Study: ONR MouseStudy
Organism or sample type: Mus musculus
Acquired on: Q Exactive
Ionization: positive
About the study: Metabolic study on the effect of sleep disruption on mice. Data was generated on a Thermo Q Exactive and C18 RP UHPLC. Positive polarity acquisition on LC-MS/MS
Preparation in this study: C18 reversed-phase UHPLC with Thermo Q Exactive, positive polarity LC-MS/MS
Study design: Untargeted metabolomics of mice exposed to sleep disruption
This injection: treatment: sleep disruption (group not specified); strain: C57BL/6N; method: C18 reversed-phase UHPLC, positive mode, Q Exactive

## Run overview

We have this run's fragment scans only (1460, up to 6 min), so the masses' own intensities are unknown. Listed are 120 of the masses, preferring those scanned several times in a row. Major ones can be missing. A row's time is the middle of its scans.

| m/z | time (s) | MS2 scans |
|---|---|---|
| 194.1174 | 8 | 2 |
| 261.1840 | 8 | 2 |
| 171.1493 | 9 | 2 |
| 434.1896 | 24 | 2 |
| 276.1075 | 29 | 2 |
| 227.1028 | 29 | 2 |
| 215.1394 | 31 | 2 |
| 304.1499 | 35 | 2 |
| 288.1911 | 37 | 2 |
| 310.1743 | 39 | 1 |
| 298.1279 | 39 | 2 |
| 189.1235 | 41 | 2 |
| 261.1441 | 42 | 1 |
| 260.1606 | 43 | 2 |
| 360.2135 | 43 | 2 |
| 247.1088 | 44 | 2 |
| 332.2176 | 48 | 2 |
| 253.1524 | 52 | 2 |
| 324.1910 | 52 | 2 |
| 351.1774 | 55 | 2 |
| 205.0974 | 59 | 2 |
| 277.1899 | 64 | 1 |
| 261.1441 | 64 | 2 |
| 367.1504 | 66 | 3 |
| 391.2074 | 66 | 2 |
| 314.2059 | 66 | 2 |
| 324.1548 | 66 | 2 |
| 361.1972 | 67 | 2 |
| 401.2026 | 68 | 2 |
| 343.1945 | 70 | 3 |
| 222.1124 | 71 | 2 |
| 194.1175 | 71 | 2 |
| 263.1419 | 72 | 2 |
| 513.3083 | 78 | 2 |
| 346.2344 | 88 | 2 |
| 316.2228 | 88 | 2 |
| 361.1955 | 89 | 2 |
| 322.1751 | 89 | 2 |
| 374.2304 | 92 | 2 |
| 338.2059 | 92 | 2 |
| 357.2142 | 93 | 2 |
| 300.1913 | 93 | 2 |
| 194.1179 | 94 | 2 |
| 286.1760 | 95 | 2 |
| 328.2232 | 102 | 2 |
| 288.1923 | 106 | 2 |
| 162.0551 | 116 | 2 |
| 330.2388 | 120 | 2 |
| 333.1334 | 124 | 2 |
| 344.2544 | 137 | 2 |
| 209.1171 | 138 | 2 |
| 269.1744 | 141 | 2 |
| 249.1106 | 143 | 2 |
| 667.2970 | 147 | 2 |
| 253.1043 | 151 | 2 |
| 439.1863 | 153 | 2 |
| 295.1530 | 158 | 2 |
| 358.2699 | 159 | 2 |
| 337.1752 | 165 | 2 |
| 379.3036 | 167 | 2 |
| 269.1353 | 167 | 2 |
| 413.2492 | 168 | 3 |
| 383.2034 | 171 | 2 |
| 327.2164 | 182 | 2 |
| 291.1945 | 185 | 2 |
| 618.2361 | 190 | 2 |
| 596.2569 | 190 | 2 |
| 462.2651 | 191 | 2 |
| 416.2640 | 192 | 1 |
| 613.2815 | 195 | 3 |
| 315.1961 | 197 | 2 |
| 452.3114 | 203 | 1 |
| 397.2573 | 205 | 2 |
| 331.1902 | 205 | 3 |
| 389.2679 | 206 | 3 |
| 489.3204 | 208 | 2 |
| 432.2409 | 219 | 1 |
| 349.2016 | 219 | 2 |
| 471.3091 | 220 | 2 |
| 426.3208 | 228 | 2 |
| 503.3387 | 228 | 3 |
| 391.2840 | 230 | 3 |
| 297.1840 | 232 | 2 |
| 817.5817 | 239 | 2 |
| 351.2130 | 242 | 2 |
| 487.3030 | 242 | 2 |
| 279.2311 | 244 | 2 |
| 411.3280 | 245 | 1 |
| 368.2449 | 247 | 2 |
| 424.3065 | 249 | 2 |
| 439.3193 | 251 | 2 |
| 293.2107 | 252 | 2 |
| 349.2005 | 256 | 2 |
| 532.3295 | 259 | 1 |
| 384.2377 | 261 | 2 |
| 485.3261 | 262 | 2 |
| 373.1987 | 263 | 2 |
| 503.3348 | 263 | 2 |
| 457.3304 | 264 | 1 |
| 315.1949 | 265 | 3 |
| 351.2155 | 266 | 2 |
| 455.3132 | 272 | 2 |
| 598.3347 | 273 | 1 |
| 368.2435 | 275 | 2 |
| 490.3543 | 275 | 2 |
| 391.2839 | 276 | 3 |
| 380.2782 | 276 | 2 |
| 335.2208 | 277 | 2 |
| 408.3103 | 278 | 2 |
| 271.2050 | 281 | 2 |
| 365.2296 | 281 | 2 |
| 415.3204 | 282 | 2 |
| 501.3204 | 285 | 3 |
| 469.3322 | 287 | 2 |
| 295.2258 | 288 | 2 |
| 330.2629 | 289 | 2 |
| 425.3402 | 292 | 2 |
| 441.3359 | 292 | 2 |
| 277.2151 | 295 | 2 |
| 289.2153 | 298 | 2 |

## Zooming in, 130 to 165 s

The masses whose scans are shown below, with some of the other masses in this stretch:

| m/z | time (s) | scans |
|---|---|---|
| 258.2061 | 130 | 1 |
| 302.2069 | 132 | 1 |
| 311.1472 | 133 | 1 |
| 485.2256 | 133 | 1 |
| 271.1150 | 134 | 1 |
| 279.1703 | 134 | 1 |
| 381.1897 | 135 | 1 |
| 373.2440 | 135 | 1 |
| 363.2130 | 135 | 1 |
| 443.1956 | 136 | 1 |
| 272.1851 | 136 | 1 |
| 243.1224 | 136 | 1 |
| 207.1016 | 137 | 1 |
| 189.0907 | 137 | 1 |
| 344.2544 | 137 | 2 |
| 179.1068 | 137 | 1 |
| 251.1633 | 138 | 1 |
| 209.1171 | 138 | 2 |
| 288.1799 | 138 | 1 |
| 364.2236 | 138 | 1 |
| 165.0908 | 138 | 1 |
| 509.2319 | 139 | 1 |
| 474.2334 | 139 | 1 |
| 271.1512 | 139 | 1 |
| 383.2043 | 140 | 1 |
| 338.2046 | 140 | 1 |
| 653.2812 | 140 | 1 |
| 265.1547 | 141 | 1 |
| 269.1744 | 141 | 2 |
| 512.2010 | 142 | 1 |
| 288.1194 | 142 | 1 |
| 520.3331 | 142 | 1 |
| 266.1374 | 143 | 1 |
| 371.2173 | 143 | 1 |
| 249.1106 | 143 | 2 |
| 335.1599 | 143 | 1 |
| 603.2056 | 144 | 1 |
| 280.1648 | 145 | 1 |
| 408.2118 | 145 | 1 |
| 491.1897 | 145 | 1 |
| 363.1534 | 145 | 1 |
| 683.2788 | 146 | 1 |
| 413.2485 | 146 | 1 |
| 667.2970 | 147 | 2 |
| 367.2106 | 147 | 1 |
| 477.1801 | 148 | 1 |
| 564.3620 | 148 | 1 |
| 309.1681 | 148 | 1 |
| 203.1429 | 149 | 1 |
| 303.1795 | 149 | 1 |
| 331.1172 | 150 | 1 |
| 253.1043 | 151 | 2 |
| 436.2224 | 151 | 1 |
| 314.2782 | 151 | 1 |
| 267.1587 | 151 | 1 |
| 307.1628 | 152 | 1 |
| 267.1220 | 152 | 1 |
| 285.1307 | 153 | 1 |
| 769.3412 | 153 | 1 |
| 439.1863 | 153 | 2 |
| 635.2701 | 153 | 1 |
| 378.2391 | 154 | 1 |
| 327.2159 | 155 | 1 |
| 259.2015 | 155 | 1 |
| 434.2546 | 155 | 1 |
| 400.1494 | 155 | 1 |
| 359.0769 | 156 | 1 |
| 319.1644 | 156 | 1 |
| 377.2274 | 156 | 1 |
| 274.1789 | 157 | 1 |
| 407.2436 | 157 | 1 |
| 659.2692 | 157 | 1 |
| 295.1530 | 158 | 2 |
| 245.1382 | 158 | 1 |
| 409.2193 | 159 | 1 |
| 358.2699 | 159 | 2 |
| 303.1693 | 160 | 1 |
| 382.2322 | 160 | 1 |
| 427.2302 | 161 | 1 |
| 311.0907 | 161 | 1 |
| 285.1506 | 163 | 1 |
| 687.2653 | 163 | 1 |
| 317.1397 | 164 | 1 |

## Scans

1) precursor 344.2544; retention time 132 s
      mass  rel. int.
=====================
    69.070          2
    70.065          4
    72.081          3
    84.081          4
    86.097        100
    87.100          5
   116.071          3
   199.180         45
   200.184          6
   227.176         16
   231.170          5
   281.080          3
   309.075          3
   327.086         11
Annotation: Likely formula C17H33N3O4 ([M+H]+, ion C17H34N3O4+). Confidence 0.98.
Assigned peaks: m/z 231.170 C11H23N2O3+ | m/z 227.176 C12H23N2O2+ | m/z 199.180 C11H23N2O+ | m/z 86.097 C5H12N+ | m/z 70.065 C4H8N+

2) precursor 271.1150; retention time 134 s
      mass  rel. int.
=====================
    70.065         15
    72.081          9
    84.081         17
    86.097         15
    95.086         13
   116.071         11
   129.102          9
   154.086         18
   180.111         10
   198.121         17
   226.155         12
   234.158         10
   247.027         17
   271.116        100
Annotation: Small ions: 116.071 C5H10NO2+, 95.086 C7H11+, 86.097 C5H12N+, 84.081 C5H10N+, 72.081 C4H10N+, 70.065 C4H8N+. Commonly read as 86.097 (leucine or isoleucine immonium), 84.081 (lysine or pipecolate immonium), 70.065 (proline immonium), though other structures fit.

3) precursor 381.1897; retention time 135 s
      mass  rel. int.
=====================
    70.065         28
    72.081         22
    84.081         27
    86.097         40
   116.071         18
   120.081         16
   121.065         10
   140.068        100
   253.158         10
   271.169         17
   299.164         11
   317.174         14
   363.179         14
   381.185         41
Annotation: Mass differences fit H2O to 363.179, CH2O2 + H2O to 317.174. Small ions: 120.081 C8H10N+, 116.071 C5H10NO2+, 86.097 C5H12N+, 84.081 C5H10N+, 72.081 C4H10N+, 70.065 C4H8N+. Commonly read as 120.081 (phenylalanine immonium), 86.097 (leucine or isoleucine immonium), 84.081 (lysine or pipecolate immonium), though other structures fit.

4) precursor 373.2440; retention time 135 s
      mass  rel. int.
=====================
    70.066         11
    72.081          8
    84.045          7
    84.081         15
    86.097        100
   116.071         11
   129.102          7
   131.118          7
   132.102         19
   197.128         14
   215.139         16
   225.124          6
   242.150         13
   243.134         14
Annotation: [M+H]+ of C17H32N4O5; a weak lead is Gln-Leu-Ile, CCC(C)C(NC(=O)C(CC(C)C)NC(=O)C(N)CCC(N)=O)C(=O)O or something close to it. Confidence 0.51.
Assigned peaks: m/z 243.134 C11H19N2O4+ | m/z 242.150 C11H20N3O3+ | m/z 225.124 C11H17N2O3+ | m/z 215.139 C10H19N2O3+ | m/z 197.128 C10H17N2O2+ | m/z 132.102 C6H14NO2+ | m/z 131.118 C6H15N2O+ | m/z 129.102 C6H13N2O+ | m/z 116.071 C5H10NO2+ | m/z 86.097 C5H12N+ | m/z 84.081 C5H10N+ | m/z 84.045 C4H6NO+ | m/z 72.081 C4H10N+ | m/z 70.066 C4H8N+

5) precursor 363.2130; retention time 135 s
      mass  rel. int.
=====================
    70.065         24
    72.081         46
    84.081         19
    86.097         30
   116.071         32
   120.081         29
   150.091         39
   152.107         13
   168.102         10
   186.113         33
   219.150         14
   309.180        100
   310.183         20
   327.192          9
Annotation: Likely formula C16H30N2O7 ([M+H]+, ion C16H31N2O7+). Confidence 0.90.
Assigned peaks: m/z 327.192 C16H27N2O5+ (2 H2O lost) | m/z 309.180 C16H25N2O4+ (3 H2O lost) | m/z 219.150 C13H19N2O+ | m/z 186.113 C9H16NO3+ | m/z 168.102 C9H14NO2+ | m/z 152.107 C9H14NO+ | m/z 150.091 C9H12NO+ | m/z 120.081 C8H10N+ | m/z 116.071 C5H10NO2+ | m/z 86.097 C5H12N+ | m/z 84.081 C5H10N+ | m/z 72.081 C4H10N+ | m/z 70.065 C4H8N+

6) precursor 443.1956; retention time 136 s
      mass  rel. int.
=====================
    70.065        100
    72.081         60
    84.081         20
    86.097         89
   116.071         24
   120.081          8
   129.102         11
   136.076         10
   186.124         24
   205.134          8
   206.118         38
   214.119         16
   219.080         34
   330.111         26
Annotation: Small ions: 120.081 C8H10N+, 116.071 C5H10NO2+, 86.097 C5H12N+, 84.081 C5H10N+, 72.081 C4H10N+, 70.065 C4H8N+. Commonly read as 86.097 (leucine or isoleucine immonium), 84.081 (lysine or pipecolate immonium), 70.065 (proline immonium), though other structures fit.

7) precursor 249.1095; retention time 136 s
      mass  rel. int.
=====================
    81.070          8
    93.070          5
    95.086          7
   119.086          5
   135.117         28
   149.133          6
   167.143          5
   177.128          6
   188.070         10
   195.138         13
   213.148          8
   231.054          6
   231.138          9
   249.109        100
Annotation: Small ions: 149.133 C11H17+, 135.117 C10H15+, 119.086 C9H11+, 95.086 C7H11+, 93.070 C7H9+, 81.070 C6H9+.

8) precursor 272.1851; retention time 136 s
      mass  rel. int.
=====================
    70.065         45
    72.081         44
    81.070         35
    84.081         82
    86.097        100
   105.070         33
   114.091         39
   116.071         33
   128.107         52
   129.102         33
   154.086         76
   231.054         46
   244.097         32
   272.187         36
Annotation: Tentative composition C14H26NO4+. Confidence 0.53.
Assigned peaks: m/z 272.187 C14H26NO4+ precursor | m/z 154.086 C8H12NO2+ | m/z 128.107 C7H14NO+ | m/z 116.071 C5H10NO2+ | m/z 114.091 C6H12NO+ | m/z 105.070 C8H9+ | m/z 86.097 C5H12N+ | m/z 84.081 C5H10N+ | m/z 81.070 C6H9+ | m/z 72.081 C4H10N+ | m/z 70.065 C4H8N+

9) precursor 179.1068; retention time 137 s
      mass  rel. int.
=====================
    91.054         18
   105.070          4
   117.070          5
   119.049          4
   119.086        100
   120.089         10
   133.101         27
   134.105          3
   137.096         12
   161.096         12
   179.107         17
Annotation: Likely formula C11H14O2 ([M+H]+, ion C11H15O2+). Confidence 0.79.
Assigned peaks: m/z 179.107 C11H15O2+ precursor | m/z 161.096 C11H13O+ (H2O lost) | m/z 137.096 C9H13O+ (C2H2O lost) | m/z 119.086 C9H11+ (C2H4O2 lost) | m/z 119.049 C8H7O+ (C3H8O lost) | m/z 117.070 C9H9+ (C2H6O2 lost) | m/z 105.070 C8H9+ (C3H6O2 lost) | m/z 91.054 C7H7+ (C4H8O2 lost)

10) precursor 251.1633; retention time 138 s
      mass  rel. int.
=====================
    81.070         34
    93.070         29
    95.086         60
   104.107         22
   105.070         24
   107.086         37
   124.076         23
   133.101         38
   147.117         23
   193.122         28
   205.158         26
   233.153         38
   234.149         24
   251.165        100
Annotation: Mass differences fit H2O to 233.153, CH2O2 to 205.158. Small ions: 147.117 C11H15+, 107.086 C8H11+, 105.070 C8H9+, 104.107 C5H14NO+, 95.086 C7H11+, 93.070 C7H9+, 81.070 C6H9+. Commonly read as 104.107 (choline), though other structures fit.

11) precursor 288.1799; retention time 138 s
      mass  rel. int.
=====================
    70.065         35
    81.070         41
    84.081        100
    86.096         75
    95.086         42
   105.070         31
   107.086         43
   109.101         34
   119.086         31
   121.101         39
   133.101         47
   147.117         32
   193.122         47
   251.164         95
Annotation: Tentative composition C14H26NO5+. Confidence 0.78.
Assigned peaks: m/z 193.122 C12H17O2+ | m/z 147.117 C11H15+ | m/z 119.086 C9H11+ | m/z 109.101 C8H13+ | m/z 107.086 C8H11+ | m/z 105.070 C8H9+ | m/z 95.086 C7H11+ | m/z 81.070 C6H9+

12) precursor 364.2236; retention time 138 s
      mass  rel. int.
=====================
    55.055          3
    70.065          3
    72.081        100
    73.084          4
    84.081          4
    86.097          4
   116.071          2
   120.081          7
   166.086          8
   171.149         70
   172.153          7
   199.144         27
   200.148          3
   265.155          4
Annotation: Likely Val-Val-Phe, CC(C)C(N)C(=O)NC(C(=O)NC(Cc1ccccc1)C(=O)O)C(C)C or a close isomer (C19H29N3O4, [M+H]+). Confidence 0.76.
Assigned peaks: m/z 199.144 C10H19N2O2+ | m/z 171.149 C9H19N2O+ | m/z 166.086 C9H12NO2+ | m/z 120.081 C8H10N+ | m/z 86.097 C5H12N+ | m/z 72.081 C4H10N+

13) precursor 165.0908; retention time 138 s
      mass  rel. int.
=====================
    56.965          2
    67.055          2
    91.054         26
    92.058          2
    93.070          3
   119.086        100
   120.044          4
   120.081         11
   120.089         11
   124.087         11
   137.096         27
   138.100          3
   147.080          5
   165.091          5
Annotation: Mass differences fit CO to 137.096, CH2O2 to 119.086. Tentative formulas, best first: C10H13O2+, score 0.87. Under C10H13O2+: fragment formulas: 147.080 C10H11O+, 137.096 C9H13O+, 119.086 C9H11+, 91.054 C7H7+.

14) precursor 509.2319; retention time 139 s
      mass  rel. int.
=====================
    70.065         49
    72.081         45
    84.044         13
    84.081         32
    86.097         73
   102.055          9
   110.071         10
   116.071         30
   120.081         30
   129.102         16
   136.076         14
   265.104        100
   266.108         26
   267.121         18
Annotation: Small ions: 120.081 C8H10N+, 116.071 C5H10NO2+, 102.055 C4H8NO2+, 86.097 C5H12N+, 84.081 C5H10N+, 84.044 C4H6NO+, 72.081 C4H10N+, 70.065 C4H8N+. Commonly read as 120.081 (phenylalanine immonium), 84.081 (lysine or pipecolate immonium), 70.065 (proline immonium), though other structures fit.

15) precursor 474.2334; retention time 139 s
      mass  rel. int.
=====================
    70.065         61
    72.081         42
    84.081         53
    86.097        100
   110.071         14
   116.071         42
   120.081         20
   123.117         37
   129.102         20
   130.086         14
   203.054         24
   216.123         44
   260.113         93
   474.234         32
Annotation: Small ions: 123.117 C9H15+, 120.081 C8H10N+, 116.071 C5H10NO2+, 86.097 C5H12N+, 84.081 C5H10N+, 72.081 C4H10N+, 70.065 C4H8N+. Commonly read as 120.081 (phenylalanine immonium), 86.097 (leucine or isoleucine immonium), 84.081 (lysine or pipecolate immonium), though other structures fit.

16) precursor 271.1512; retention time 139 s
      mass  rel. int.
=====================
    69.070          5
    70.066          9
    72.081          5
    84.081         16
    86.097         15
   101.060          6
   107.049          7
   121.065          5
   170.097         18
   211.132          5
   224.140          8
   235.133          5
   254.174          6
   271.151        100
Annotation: Tentative composition C17H20NO2+. The selected precursor is its M+1 isotope peak. Confidence 0.58.

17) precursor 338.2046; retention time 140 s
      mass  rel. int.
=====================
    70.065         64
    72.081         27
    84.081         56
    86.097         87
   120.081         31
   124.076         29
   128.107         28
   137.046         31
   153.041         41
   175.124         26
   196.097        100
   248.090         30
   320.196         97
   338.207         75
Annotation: Likely formula C15H29N3O4 ([M+Na]+, ion C15H29N3NaO4+). This scan alone may not settle the call. Confidence 0.83.
Assigned peaks: m/z 338.207 C15H29N3NaO4+ precursor | m/z 320.196 C15H27N3NaO3+ (H2O lost) | m/z 196.097 C10H14NO3+ | m/z 175.124 C11H15N2+ | m/z 128.107 C7H14NO+ | m/z 124.076 C7H10NO+ | m/z 120.081 C8H10N+ | m/z 86.097 C5H12N+ | m/z 84.081 C5H10N+ | m/z 72.081 C4H10N+ | m/z 70.065 C4H8N+

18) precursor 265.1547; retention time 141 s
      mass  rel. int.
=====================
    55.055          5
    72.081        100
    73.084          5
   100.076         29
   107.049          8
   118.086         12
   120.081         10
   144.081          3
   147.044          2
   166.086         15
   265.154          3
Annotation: Likely formula C14H20N2O3 ([M+H]+, ion C14H21N2O3+). Confidence 0.99.
Structure candidates for C14H20N2O3 [M+H]+, most likely first: Valylphenylalanine, CC(C)C(N)C(=O)NC(Cc1ccccc1)C(=O)O 39% | something else 61%
Assigned peaks: m/z 265.154 C14H21N2O3+ precursor | m/z 166.086 C9H12NO2+ (C5H9NO lost) | m/z 120.081 C8H10N+ | m/z 118.086 C5H12NO2+ | m/z 107.049 C7H7O+ | m/z 100.076 C5H10NO+ | m/z 72.081 C4H10N+ | m/z 55.055 C4H7+

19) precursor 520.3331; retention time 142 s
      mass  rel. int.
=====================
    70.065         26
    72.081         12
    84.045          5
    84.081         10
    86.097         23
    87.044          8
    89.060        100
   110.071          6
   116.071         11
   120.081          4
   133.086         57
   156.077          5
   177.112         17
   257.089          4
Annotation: Tentative composition C22H50NO12+. Confidence 0.81.
Assigned peaks: m/z 177.112 C8H17O4+ | m/z 89.060 C4H9O2+ | m/z 87.044 C4H7O2+

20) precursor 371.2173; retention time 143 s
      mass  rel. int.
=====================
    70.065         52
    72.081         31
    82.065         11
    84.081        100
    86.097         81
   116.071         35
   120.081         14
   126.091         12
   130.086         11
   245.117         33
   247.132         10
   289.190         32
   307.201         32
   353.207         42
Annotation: Level 4: C18H30N2O6 | [M+H]+.
Assigned peaks: m/z 353.207 C18H29N2O5+ (H2O lost) | m/z 307.201 C17H27N2O3+ (CH2O2 + H2O lost) | m/z 289.190 C17H25N2O2+ | m/z 247.132 C15H19O3+ | m/z 245.117 C15H17O3+ | m/z 130.086 C6H12NO2+ | m/z 126.091 C7H12NO+ | m/z 120.081 C8H10N+ | m/z 116.071 C5H10NO2+ | m/z 86.097 C5H12N+ | m/z 84.081 C5H10N+ | m/z 82.065 C5H8N+ | m/z 72.081 C4H10N+ | m/z 70.065 C4H8N+

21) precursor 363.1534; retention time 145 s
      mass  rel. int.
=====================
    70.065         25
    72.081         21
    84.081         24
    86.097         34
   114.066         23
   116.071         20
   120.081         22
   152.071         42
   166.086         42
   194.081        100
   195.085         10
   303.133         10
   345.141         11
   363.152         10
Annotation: Likely formula C18H22N2O6 ([M+H]+, ion C18H23N2O6+). Confidence 0.91.
Assigned peaks: m/z 363.152 C18H23N2O6+ precursor | m/z 303.133 C16H19N2O4+ (C2H4O2 lost) | m/z 194.081 C10H12NO3+ | m/z 166.086 C9H12NO2+ | m/z 152.071 C8H10NO2+ | m/z 120.081 C8H10N+ | m/z 116.071 C5H10NO2+ | m/z 86.097 C5H12N+ | m/z 84.081 C5H10N+ | m/z 72.081 C4H10N+ | m/z 70.065 C4H8N+

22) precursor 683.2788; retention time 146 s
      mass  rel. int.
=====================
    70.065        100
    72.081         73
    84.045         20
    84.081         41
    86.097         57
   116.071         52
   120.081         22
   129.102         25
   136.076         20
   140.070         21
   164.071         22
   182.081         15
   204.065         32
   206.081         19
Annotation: Small ions: 120.081 C8H10N+, 116.071 C5H10NO2+, 86.097 C5H12N+, 84.081 C5H10N+, 84.045 C4H6NO+, 72.081 C4H10N+, 70.065 C4H8N+. Commonly read as 120.081 (phenylalanine immonium), 86.097 (leucine or isoleucine immonium), 84.081 (lysine or pipecolate immonium), though other structures fit.

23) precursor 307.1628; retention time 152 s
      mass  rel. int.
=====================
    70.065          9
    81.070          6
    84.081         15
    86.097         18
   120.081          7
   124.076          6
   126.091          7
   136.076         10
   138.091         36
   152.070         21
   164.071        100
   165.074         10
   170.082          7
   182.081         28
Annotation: The ion is C16H23N2O4+. Confidence 0.99.
Assigned peaks: m/z 182.081 C9H12NO3+ | m/z 170.082 C8H12NO3+ | m/z 164.071 C9H10NO2+ | m/z 152.070 C8H10NO2+ | m/z 138.091 C8H12NO+ | m/z 136.076 C8H10NO+ | m/z 126.091 C7H12NO+ | m/z 124.076 C7H10NO+ | m/z 120.081 C8H10N+ | m/z 86.097 C5H12N+ | m/z 84.081 C5H10N+ | m/z 81.070 C6H9+ | m/z 70.065 C4H8N+

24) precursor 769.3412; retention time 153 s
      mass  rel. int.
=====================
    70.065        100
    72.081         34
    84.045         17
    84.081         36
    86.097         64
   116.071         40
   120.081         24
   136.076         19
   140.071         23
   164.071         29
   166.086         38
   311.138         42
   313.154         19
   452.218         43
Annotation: Small ions: 120.081 C8H10N+, 116.071 C5H10NO2+, 86.097 C5H12N+, 84.081 C5H10N+, 84.045 C4H6NO+, 72.081 C4H10N+, 70.065 C4H8N+. Commonly read as 120.081 (phenylalanine immonium), 86.097 (leucine or isoleucine immonium), 84.081 (lysine or pipecolate immonium), though other structures fit.

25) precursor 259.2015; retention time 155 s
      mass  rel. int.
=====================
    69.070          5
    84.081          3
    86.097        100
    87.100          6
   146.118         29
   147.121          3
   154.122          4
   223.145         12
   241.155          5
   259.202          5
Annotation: [M+H]+ of C13H26N2O3; a weak lead is Leu-leu-ome, COC(=O)C(CC(C)C)NC(=O)C(N)CC(C)C or something close to it. Confidence 0.51.
Assigned peaks: m/z 259.202 C13H27N2O3+ precursor | m/z 154.122 C9H16NO+ | m/z 146.118 C7H16NO2+ | m/z 86.097 C5H12N+ | m/z 69.070 C5H9+

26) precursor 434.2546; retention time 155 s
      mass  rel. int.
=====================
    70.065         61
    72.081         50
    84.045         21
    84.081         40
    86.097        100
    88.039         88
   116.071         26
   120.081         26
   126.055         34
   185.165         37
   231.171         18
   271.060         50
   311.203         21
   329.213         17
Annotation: Tentative composition C21H40NO6S+. This spectrum alone may not be enough to confirm it. Confidence 0.60.
Assigned peaks: m/z 311.203 C18H31O2S+ | m/z 126.055 C6H8NO2+ | m/z 120.081 C8H10N+ | m/z 116.071 C5H10NO2+ | m/z 88.039 C3H6NO2+ | m/z 86.097 C5H12N+ | m/z 84.081 C5H10N+ | m/z 84.045 C4H6NO+ | m/z 72.081 C4H10N+ | m/z 70.065 C4H8N+

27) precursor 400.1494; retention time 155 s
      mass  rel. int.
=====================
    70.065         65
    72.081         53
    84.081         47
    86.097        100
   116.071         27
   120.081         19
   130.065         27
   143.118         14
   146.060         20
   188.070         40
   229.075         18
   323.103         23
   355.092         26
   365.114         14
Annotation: Mass differences fit H2O + NH3 to 365.114, C2H7N to 355.092. Small ions: 130.065 C9H8N+, 120.081 C8H10N+, 116.071 C5H10NO2+, 86.097 C5H12N+, 84.081 C5H10N+, 72.081 C4H10N+, 70.065 C4H8N+. Commonly read as 130.065 (indole methylene), 120.081 (phenylalanine immonium), 86.097 (leucine or isoleucine immonium), though other structures fit. Tentative formulas, best first: C20H22N3O6+, score 0.36.

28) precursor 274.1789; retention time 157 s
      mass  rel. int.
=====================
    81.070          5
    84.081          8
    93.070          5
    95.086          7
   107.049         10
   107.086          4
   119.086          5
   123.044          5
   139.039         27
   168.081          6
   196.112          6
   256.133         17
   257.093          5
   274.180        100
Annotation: Small ions: 119.086 C9H11+, 107.086 C8H11+, 95.086 C7H11+, 93.070 C7H9+, 84.081 C5H10N+, 81.070 C6H9+. Commonly read as 84.081 (lysine or pipecolate immonium), though other structures fit.

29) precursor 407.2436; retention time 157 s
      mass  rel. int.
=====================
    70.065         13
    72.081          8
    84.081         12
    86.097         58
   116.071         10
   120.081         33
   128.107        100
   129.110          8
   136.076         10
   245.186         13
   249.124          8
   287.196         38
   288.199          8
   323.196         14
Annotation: Small ions: 120.081 C8H10N+, 116.071 C5H10NO2+, 86.097 C5H12N+, 84.081 C5H10N+, 72.081 C4H10N+, 70.065 C4H8N+. Commonly read as 120.081 (phenylalanine immonium), 86.097 (leucine or isoleucine immonium), though other structures fit.

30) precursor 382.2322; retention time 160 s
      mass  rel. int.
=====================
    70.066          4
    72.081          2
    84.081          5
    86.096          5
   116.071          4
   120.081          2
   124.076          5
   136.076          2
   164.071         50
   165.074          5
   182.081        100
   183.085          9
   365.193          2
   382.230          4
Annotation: Small ions: 86.096 C5H12N+. Tentative formulas, best first: C19H32N3O5+, score 0.17.

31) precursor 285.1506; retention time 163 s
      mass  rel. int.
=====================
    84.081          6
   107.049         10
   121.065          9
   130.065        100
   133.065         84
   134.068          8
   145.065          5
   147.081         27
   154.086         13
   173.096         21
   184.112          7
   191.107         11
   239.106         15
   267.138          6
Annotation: Likely formula C18H20O3 ([M+H]+, ion C18H21O3+). Confidence 0.78.
Structure candidates for C18H20O3 [M+H]+, most likely first: CC1c2cc(CCCO)ccc2OC1c1ccc(O)cc1 10% | CC(O)Cc1ccc2c(c1)C(C)C(c1ccc(O)cc1)O2 4% | something else 86%
Assigned peaks: m/z 267.138 C18H19O2+ (H2O lost) | m/z 239.106 C16H15O2+ (C2H6O lost) | m/z 191.107 C12H15O2+ (C6H6O lost) | m/z 173.096 C12H13O+ | m/z 147.081 C10H11O+ | m/z 145.065 C10H9O+ | m/z 133.065 C9H9O+ | m/z 121.065 C8H9O+ | m/z 107.049 C7H7O+

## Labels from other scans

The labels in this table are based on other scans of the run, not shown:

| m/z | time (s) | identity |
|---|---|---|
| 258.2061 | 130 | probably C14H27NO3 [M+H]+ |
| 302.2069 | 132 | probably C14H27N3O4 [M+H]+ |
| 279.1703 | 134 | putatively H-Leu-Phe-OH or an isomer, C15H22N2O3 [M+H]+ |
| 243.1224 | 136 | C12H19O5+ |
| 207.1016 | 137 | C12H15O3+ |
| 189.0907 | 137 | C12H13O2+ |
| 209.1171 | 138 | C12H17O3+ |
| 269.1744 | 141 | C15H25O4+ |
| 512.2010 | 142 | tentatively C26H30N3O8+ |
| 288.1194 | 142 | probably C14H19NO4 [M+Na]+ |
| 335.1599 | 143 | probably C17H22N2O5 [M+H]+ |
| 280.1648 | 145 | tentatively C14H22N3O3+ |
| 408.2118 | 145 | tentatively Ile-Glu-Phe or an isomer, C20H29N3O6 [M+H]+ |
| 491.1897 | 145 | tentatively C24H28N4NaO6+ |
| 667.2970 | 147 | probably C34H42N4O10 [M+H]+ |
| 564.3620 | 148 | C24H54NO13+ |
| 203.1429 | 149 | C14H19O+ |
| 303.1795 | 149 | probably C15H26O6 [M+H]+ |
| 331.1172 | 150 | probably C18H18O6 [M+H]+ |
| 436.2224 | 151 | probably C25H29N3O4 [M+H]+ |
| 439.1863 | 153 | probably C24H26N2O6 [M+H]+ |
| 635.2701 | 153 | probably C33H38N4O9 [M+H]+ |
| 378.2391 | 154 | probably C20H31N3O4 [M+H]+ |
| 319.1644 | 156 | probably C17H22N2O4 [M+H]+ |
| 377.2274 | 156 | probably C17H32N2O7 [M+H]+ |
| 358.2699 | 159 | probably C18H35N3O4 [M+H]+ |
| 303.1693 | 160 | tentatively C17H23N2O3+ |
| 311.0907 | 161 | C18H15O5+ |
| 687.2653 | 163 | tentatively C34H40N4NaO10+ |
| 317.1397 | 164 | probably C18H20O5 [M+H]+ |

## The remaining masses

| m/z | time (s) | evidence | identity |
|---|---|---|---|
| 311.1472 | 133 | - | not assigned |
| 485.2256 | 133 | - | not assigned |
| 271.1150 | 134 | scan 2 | not assigned |
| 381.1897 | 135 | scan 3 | not assigned |
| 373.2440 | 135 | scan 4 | tentatively Gln-Leu-Ile or an isomer, C17H32N4O5 [M+H]+ |
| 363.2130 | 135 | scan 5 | probably C16H30N2O7 [M+H]+ |
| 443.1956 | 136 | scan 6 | not assigned |
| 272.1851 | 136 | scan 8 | tentatively C14H26NO4+ |
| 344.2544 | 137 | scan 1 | probably C17H33N3O4 [M+H]+ |
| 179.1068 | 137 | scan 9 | probably C11H14O2 [M+H]+ |
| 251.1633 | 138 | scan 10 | not assigned |
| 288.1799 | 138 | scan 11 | tentatively C14H26NO5+ |
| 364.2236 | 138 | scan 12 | likely Val-Val-Phe or an isomer, C19H29N3O4 [M+H]+ |
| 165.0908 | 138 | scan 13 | not assigned |
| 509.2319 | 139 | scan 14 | not assigned |
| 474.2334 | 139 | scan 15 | not assigned |
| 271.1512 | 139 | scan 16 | perhaps an isotope peak of C17H20NO2+ |
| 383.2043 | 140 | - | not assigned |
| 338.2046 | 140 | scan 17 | probably C15H29N3O4 [M+Na]+ |
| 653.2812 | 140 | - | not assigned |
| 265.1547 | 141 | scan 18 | probably C14H20N2O3 [M+H]+ |
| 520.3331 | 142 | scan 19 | tentatively C22H50NO12+ |
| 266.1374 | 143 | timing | probably [M+H]+ of the molecule that gives 288.1194 (C14H19NO4) |
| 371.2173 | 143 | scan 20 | probably C18H30N2O6 [M+H]+ |
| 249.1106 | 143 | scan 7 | not assigned |
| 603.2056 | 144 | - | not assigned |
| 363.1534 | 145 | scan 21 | probably C18H22N2O6 [M+H]+ |
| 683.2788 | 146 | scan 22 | not assigned |
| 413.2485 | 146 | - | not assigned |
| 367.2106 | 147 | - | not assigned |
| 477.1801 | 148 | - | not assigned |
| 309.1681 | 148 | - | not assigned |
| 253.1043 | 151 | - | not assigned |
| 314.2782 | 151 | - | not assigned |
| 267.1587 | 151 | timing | probably [M+H-2H2O]+ of the molecule that gives 303.1795 (C15H26O6) |
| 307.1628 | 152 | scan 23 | C16H23N2O4+ |
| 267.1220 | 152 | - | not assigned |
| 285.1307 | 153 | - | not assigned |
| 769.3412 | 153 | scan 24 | not assigned |
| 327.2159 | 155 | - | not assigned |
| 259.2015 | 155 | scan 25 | tentatively Leu-leu-ome or an isomer, C13H26N2O3 [M+H]+ |
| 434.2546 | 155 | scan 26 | tentatively C21H40NO6S+ |
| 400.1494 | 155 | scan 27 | not assigned |
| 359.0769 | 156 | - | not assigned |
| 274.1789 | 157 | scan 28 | not assigned |
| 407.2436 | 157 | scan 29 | not assigned |
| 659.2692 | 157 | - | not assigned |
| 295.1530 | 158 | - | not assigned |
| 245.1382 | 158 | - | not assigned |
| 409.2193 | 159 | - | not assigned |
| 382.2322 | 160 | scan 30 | not assigned |
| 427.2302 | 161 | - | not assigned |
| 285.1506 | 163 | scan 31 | probably C18H20O3 [M+H]+ |

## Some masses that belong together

- At 142 s, 2 masses probably come from one molecule, C14H19NO4: 288.1194 [M+Na]+ and 266.1374 [M+H]+.
- At 149 s, 2 masses probably come from one molecule, C15H26O6: 303.1795 [M+H]+ and 267.1587 [M+H-2H2O]+.